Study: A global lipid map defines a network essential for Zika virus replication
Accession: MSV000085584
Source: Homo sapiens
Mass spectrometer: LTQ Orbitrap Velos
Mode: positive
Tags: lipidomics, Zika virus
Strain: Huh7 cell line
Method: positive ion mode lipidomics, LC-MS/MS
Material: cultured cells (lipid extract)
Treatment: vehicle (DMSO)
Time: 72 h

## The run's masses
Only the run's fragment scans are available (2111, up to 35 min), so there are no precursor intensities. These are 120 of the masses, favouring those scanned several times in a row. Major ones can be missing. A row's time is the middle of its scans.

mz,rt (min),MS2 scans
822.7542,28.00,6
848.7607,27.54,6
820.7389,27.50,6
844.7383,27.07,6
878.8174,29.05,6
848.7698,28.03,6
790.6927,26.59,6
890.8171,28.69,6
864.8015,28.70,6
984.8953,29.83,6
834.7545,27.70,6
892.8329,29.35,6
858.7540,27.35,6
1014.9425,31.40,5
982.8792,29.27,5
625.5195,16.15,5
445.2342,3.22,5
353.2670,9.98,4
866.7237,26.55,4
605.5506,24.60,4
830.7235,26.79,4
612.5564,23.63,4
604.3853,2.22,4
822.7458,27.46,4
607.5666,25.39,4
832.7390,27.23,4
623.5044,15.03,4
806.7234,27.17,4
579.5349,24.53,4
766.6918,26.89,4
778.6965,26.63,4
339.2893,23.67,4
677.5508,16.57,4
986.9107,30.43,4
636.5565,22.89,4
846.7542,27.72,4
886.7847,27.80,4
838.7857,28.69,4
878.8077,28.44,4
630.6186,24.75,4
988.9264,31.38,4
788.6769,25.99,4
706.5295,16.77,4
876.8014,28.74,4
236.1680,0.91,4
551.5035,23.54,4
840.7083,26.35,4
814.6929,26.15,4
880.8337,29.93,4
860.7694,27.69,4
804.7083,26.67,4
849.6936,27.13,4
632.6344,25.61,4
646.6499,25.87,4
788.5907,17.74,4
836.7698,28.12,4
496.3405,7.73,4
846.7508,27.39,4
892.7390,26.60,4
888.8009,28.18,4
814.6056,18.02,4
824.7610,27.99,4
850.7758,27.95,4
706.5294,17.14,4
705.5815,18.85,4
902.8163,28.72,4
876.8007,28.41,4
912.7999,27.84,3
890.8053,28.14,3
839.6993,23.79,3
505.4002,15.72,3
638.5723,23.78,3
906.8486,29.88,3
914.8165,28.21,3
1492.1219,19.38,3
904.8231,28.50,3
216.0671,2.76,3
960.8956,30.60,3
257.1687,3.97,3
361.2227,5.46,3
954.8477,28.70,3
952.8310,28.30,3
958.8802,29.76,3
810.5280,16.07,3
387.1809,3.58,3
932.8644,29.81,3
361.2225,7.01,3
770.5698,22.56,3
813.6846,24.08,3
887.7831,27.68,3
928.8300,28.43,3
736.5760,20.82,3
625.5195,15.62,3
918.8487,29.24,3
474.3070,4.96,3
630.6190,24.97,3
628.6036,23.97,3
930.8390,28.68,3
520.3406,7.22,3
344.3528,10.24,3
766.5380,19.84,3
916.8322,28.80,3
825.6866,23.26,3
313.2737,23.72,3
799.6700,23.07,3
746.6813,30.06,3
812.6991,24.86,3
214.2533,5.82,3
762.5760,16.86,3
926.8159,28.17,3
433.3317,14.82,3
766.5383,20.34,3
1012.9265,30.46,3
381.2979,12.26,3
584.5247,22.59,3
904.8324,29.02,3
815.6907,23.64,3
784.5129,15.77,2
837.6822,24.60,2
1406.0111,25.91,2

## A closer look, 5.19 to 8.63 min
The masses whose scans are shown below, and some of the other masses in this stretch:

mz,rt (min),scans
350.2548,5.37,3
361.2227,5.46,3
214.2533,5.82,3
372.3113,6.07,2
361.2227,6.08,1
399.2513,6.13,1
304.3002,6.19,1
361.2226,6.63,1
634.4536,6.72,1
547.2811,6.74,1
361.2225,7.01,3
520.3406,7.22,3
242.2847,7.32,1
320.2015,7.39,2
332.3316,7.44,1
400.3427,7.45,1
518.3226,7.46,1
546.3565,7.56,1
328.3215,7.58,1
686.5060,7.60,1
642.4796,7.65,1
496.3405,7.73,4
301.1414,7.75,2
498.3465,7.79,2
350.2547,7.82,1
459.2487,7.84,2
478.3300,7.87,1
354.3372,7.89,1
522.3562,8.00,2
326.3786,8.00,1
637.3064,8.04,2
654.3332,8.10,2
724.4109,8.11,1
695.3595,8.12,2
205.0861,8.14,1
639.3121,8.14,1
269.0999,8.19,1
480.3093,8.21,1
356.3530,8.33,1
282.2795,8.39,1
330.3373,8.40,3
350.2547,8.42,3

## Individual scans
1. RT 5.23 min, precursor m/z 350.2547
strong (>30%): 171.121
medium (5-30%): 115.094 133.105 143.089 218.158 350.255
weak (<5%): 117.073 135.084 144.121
Formula candidates: C18H40NOS2+, score 0.18. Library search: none.

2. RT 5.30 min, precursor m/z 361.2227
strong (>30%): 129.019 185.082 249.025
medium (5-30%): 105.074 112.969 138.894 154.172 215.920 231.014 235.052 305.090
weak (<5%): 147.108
Best ion formula, uncertain: C18H33O7+. The call may need more than this one scan.
Ranked candidates for C18H32O7 [M+H]+:
0.47 Tributyl citrate, CCCCOC(=O)CC(O)(CC(=O)OCCCC)C(=O)OCCCC
0.53 something else
Annotated peaks:
129.019 C5H5O4+
185.082 C9H13O4+

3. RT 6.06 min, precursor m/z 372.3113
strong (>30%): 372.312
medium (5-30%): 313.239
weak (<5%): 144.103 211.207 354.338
Composition C21H42NO4+; not identified further.
Annotated peaks:
144.103 C7H14NO2+
211.207 C14H27O+
313.239 C18H33O4+ loss of C3H9N
372.312 C21H42NO4+ precursor

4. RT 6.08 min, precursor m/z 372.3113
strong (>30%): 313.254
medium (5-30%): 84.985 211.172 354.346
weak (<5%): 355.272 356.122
Composition C21H42NO4+; not identified further. A better scan would help confirm this. Much of the strong signal is not assigned to this ion.

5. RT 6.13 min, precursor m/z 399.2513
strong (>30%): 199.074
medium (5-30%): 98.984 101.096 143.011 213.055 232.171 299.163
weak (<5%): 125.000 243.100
[M+H]+ of C18H39O7P. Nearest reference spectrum Tri(butoxyethyl)phosphate, CCCCOCCOP(=O)(OCCOCCCC)OCCOCCCC; the fit is partial, so an isomer is as likely. Class: Organic acids and derivatives / Organic phosphoric acids and derivatives.
Annotated peaks:
98.984 H4O4P+
101.096 C6H13O+
125.000 C2H6O4P+
143.011 C2H8O5P+
199.074 C6H16O5P+
243.100 C8H20O6P+
299.163 C12H28O6P+

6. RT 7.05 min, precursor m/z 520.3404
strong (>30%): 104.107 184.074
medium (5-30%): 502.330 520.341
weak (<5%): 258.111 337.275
Fragments are those of a lysophosphatidylcholine. Mass fits LPC 18:2, C26H50NO7P, as [M+H]+.
Annotated peaks:
104.107 C5H14NO+
184.074 C5H15NO4P+
502.330 C26H49NO6P+ loss of H2O
520.341 C26H51NO7P+ precursor

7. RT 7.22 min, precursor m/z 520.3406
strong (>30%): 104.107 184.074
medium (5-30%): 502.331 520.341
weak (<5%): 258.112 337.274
Fragments are those of a lysophosphatidylcholine. Mass fits LPC 18:2, C26H50NO7P, as [M+H]+.
Annotated peaks:
104.107 C5H14NO+
184.074 C5H15NO4P+
502.331 C26H49NO6P+ loss of H2O
520.341 C26H51NO7P+ precursor

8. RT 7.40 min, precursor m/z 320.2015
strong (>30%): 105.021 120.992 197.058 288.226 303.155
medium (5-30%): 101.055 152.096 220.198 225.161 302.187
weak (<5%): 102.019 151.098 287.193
Best ion formula, uncertain: C22H26NO+. A better scan would help confirm this. Much of the strong signal is not assigned to this ion.

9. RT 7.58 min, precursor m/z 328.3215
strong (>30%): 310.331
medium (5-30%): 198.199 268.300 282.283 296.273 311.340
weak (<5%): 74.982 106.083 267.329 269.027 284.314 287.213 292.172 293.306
Best ion formula, uncertain: C20H42NO2+. Much of the strong signal is not assigned to this ion.

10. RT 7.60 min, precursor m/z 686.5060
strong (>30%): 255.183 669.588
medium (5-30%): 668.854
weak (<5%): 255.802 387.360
Composition C34H72NO12+; not identified further. A better scan would help confirm this. Much of the strong signal is not assigned to this ion.

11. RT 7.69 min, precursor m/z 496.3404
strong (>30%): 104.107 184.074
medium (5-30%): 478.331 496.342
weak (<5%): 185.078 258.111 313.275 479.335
Level 3: LPC 16:0 | C24H50NO7P | [M+H]+.
Annotated peaks:
104.107 C5H14NO+
184.074 C5H15NO4P+
313.275 C19H37O3+
478.331 C24H49NO6P+ loss of H2O
496.342 C24H51NO7P+ precursor

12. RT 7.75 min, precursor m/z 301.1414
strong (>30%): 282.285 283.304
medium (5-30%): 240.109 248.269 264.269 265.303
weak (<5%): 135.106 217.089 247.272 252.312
Composition C16H22NaO4+; not identified further. Another ion of the same compound would help confirm this. Much of the strong signal is not assigned to this ion.

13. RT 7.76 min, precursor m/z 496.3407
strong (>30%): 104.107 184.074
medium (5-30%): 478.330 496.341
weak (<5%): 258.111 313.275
Level 3: LPC 16:0 | C24H50NO7P | [M+H]+.
Annotated peaks:
104.107 C5H14NO+
184.074 C5H15NO4P+
478.330 C24H49NO6P+ loss of H2O
496.341 C24H51NO7P+ precursor

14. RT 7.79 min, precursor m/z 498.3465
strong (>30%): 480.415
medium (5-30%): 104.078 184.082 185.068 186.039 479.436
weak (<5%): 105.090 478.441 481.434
Composition C24H51NO7P+; not identified further. What was isolated is the M+2 isotope of that ion.

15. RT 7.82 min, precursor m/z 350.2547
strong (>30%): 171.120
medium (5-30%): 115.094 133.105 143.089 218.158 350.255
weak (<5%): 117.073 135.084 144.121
Formula candidates: C18H40NOS2+, score 0.19. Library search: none.

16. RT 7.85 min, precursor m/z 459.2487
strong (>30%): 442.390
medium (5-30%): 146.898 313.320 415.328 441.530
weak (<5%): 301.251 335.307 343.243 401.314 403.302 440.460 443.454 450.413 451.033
Best ion formula, uncertain: C21H41NaO7P+. A better scan would help confirm this. Much of the strong signal is not assigned to this ion.

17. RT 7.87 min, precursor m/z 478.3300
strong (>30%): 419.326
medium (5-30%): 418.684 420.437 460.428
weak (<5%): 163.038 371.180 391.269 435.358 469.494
Best ion formula, uncertain: C24H49NO6P+.

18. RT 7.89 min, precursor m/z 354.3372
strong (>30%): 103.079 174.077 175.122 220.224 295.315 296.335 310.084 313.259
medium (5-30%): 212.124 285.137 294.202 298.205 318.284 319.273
Best ion formula, uncertain: C22H44NO2+. A better scan would help confirm this.

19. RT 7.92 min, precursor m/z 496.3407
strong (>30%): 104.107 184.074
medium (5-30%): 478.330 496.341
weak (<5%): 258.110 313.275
LPC 16:0, C24H50NO7P, [M+H]+; lysophosphatidylcholine by its class-specific fragments.
Annotated peaks:
104.107 C5H14NO+
184.074 C5H15NO4P+
478.330 C24H49NO6P+ loss of H2O
496.341 C24H51NO7P+ precursor

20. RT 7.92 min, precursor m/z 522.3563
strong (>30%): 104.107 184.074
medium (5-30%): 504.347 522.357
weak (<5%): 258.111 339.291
Lipid: LPC 18:1 (C26H52NO7P, [M+H]+).
Annotated peaks:
104.107 C5H14NO+
184.074 C5H15NO4P+
504.347 C26H51NO6P+ loss of H2O
522.357 C26H53NO7P+ precursor

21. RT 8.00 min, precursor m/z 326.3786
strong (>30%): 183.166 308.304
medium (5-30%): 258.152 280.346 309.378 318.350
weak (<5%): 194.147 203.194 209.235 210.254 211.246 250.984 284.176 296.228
Best ion formula, uncertain: C22H48N+. Much of the strong signal is not assigned to this ion.

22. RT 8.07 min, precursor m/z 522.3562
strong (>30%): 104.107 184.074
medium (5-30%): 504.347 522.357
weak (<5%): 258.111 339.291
Level 3: LPC 18:1 | C26H52NO7P | [M+H]+.
Annotated peaks:
104.107 C5H14NO+
184.074 C5H15NO4P+
504.347 C26H51NO6P+ loss of H2O
522.357 C26H53NO7P+ precursor

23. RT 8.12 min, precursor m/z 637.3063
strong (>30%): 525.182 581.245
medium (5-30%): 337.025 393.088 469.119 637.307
Best ion formula, uncertain: C33H51O8P2+. Another ion of the same compound would help confirm this.
Annotated peaks:
393.088 C15H23O8P2+
469.119 C21H27O8P2+
525.182 C25H35O8P2+
581.245 C29H43O8P2+ loss of C4H8
637.307 C33H51O8P2+ precursor

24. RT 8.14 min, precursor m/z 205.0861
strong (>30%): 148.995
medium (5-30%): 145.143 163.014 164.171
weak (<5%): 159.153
Likely inorganic or metal-containing ion. A better scan would help confirm this.

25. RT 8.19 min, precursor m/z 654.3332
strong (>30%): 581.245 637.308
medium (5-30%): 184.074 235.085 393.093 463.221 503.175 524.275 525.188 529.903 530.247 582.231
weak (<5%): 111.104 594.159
Best ion formula, uncertain: C33H54NO8P2+.
Ranked candidates for C33H50O8P2 [M+NH4]+:
0.33 CC(C)(C)c1ccc(OP2(=O)OCC3(CO2)COP(=O)(Oc2ccc(C(C)(C)C)cc2C(C)(C)C)OC3)c(C(C)(C)C)c1
0.67 something else
Annotated peaks:
184.074 C5H15NO4P+
581.245 C29H43O8P2+ loss of C4H11N
637.308 C33H51O8P2+ loss of NH3

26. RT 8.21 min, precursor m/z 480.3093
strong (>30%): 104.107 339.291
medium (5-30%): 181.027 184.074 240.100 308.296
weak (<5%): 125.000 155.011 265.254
Composition C23H47NO7P+; not identified further. Class: Glycerophospholipids.
Annotated peaks:
104.107 C5H14NO+
181.027 C5H10O5P+
184.074 C5H15NO4P+
240.100 C8H19NO5P+
308.296 C20H38NO+
339.291 C21H39O3+

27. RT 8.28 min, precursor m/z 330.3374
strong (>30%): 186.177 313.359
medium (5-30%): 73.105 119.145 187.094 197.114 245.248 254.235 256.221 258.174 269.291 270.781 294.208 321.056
Best ion formula, uncertain: C20H44NO2+.

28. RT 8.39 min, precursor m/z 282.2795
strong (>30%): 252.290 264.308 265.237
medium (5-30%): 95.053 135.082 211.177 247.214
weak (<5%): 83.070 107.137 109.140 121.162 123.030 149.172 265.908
Best ion formula, uncertain: C18H36NO+. Much of the strong signal is not assigned to this ion.

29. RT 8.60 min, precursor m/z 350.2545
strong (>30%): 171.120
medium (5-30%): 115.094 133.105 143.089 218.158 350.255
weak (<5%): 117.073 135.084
Formula candidates: C18H40NOS2+, score 0.19. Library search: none.

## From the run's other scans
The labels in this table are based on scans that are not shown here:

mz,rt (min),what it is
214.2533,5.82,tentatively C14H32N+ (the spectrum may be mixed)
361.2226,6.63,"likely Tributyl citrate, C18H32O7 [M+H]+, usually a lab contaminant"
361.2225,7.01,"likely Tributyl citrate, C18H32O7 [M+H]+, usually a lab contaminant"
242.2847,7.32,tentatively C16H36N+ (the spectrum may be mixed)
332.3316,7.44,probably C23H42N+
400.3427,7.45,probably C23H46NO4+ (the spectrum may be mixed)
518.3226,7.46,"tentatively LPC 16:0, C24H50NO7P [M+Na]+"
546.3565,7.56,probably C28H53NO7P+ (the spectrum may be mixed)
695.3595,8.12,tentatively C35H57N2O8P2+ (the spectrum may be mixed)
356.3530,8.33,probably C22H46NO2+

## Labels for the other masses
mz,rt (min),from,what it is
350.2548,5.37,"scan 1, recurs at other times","unknown (perhaps background, or a peak's tail)"
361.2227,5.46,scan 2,tentatively C18H33O7+
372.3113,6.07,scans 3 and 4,C21H42NO4+
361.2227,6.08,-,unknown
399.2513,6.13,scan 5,"tentatively Tri(butoxyethyl)phosphate or an isomer, C18H39O7P [M+H]+, usually a lab contaminant"
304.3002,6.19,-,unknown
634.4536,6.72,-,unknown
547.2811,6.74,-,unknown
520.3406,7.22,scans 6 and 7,"LPC 18:2, C26H50NO7P [M+H]+"
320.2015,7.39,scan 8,tentatively C22H26NO+ (the spectrum may be mixed)
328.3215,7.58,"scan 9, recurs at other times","tentatively C20H42NO2+ (the spectrum may be mixed) (perhaps background, or a peak's tail)"
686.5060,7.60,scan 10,probably C34H72NO12+ (the spectrum may be mixed)
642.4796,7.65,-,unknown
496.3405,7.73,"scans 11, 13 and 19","LPC 16:0, C24H50NO7P [M+H]+"
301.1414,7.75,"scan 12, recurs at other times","probably C16H22NaO4+ (the spectrum may be mixed) (perhaps background, or a peak's tail)"
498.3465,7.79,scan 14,perhaps an isotope peak of C24H51NO7P+
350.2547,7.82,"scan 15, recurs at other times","unknown (perhaps background, or a peak's tail)"
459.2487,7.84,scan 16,tentatively C21H41NaO7P+ (the spectrum may be mixed)
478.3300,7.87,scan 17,tentatively C24H49NO6P+
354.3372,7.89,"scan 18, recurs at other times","tentatively C22H44NO2+ (perhaps background, or a peak's tail)"
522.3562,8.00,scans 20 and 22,"LPC 18:1, C26H52NO7P [M+H]+"
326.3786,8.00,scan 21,tentatively C22H48N+ (the spectrum may be mixed)
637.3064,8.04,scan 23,tentatively C33H51O8P2+
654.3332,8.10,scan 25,tentatively C33H54NO8P2+
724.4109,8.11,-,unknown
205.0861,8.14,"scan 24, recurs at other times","probably an inorganic or metal-containing ion (perhaps background, or a peak's tail)"
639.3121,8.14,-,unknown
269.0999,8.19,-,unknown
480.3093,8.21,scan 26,C23H47NO7P+
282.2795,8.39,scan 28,tentatively C18H36NO+ (the spectrum may be mixed)
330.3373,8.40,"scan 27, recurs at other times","tentatively C20H44NO2+ (perhaps background, or a peak's tail)"
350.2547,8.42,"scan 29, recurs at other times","unknown (perhaps background, or a peak's tail)"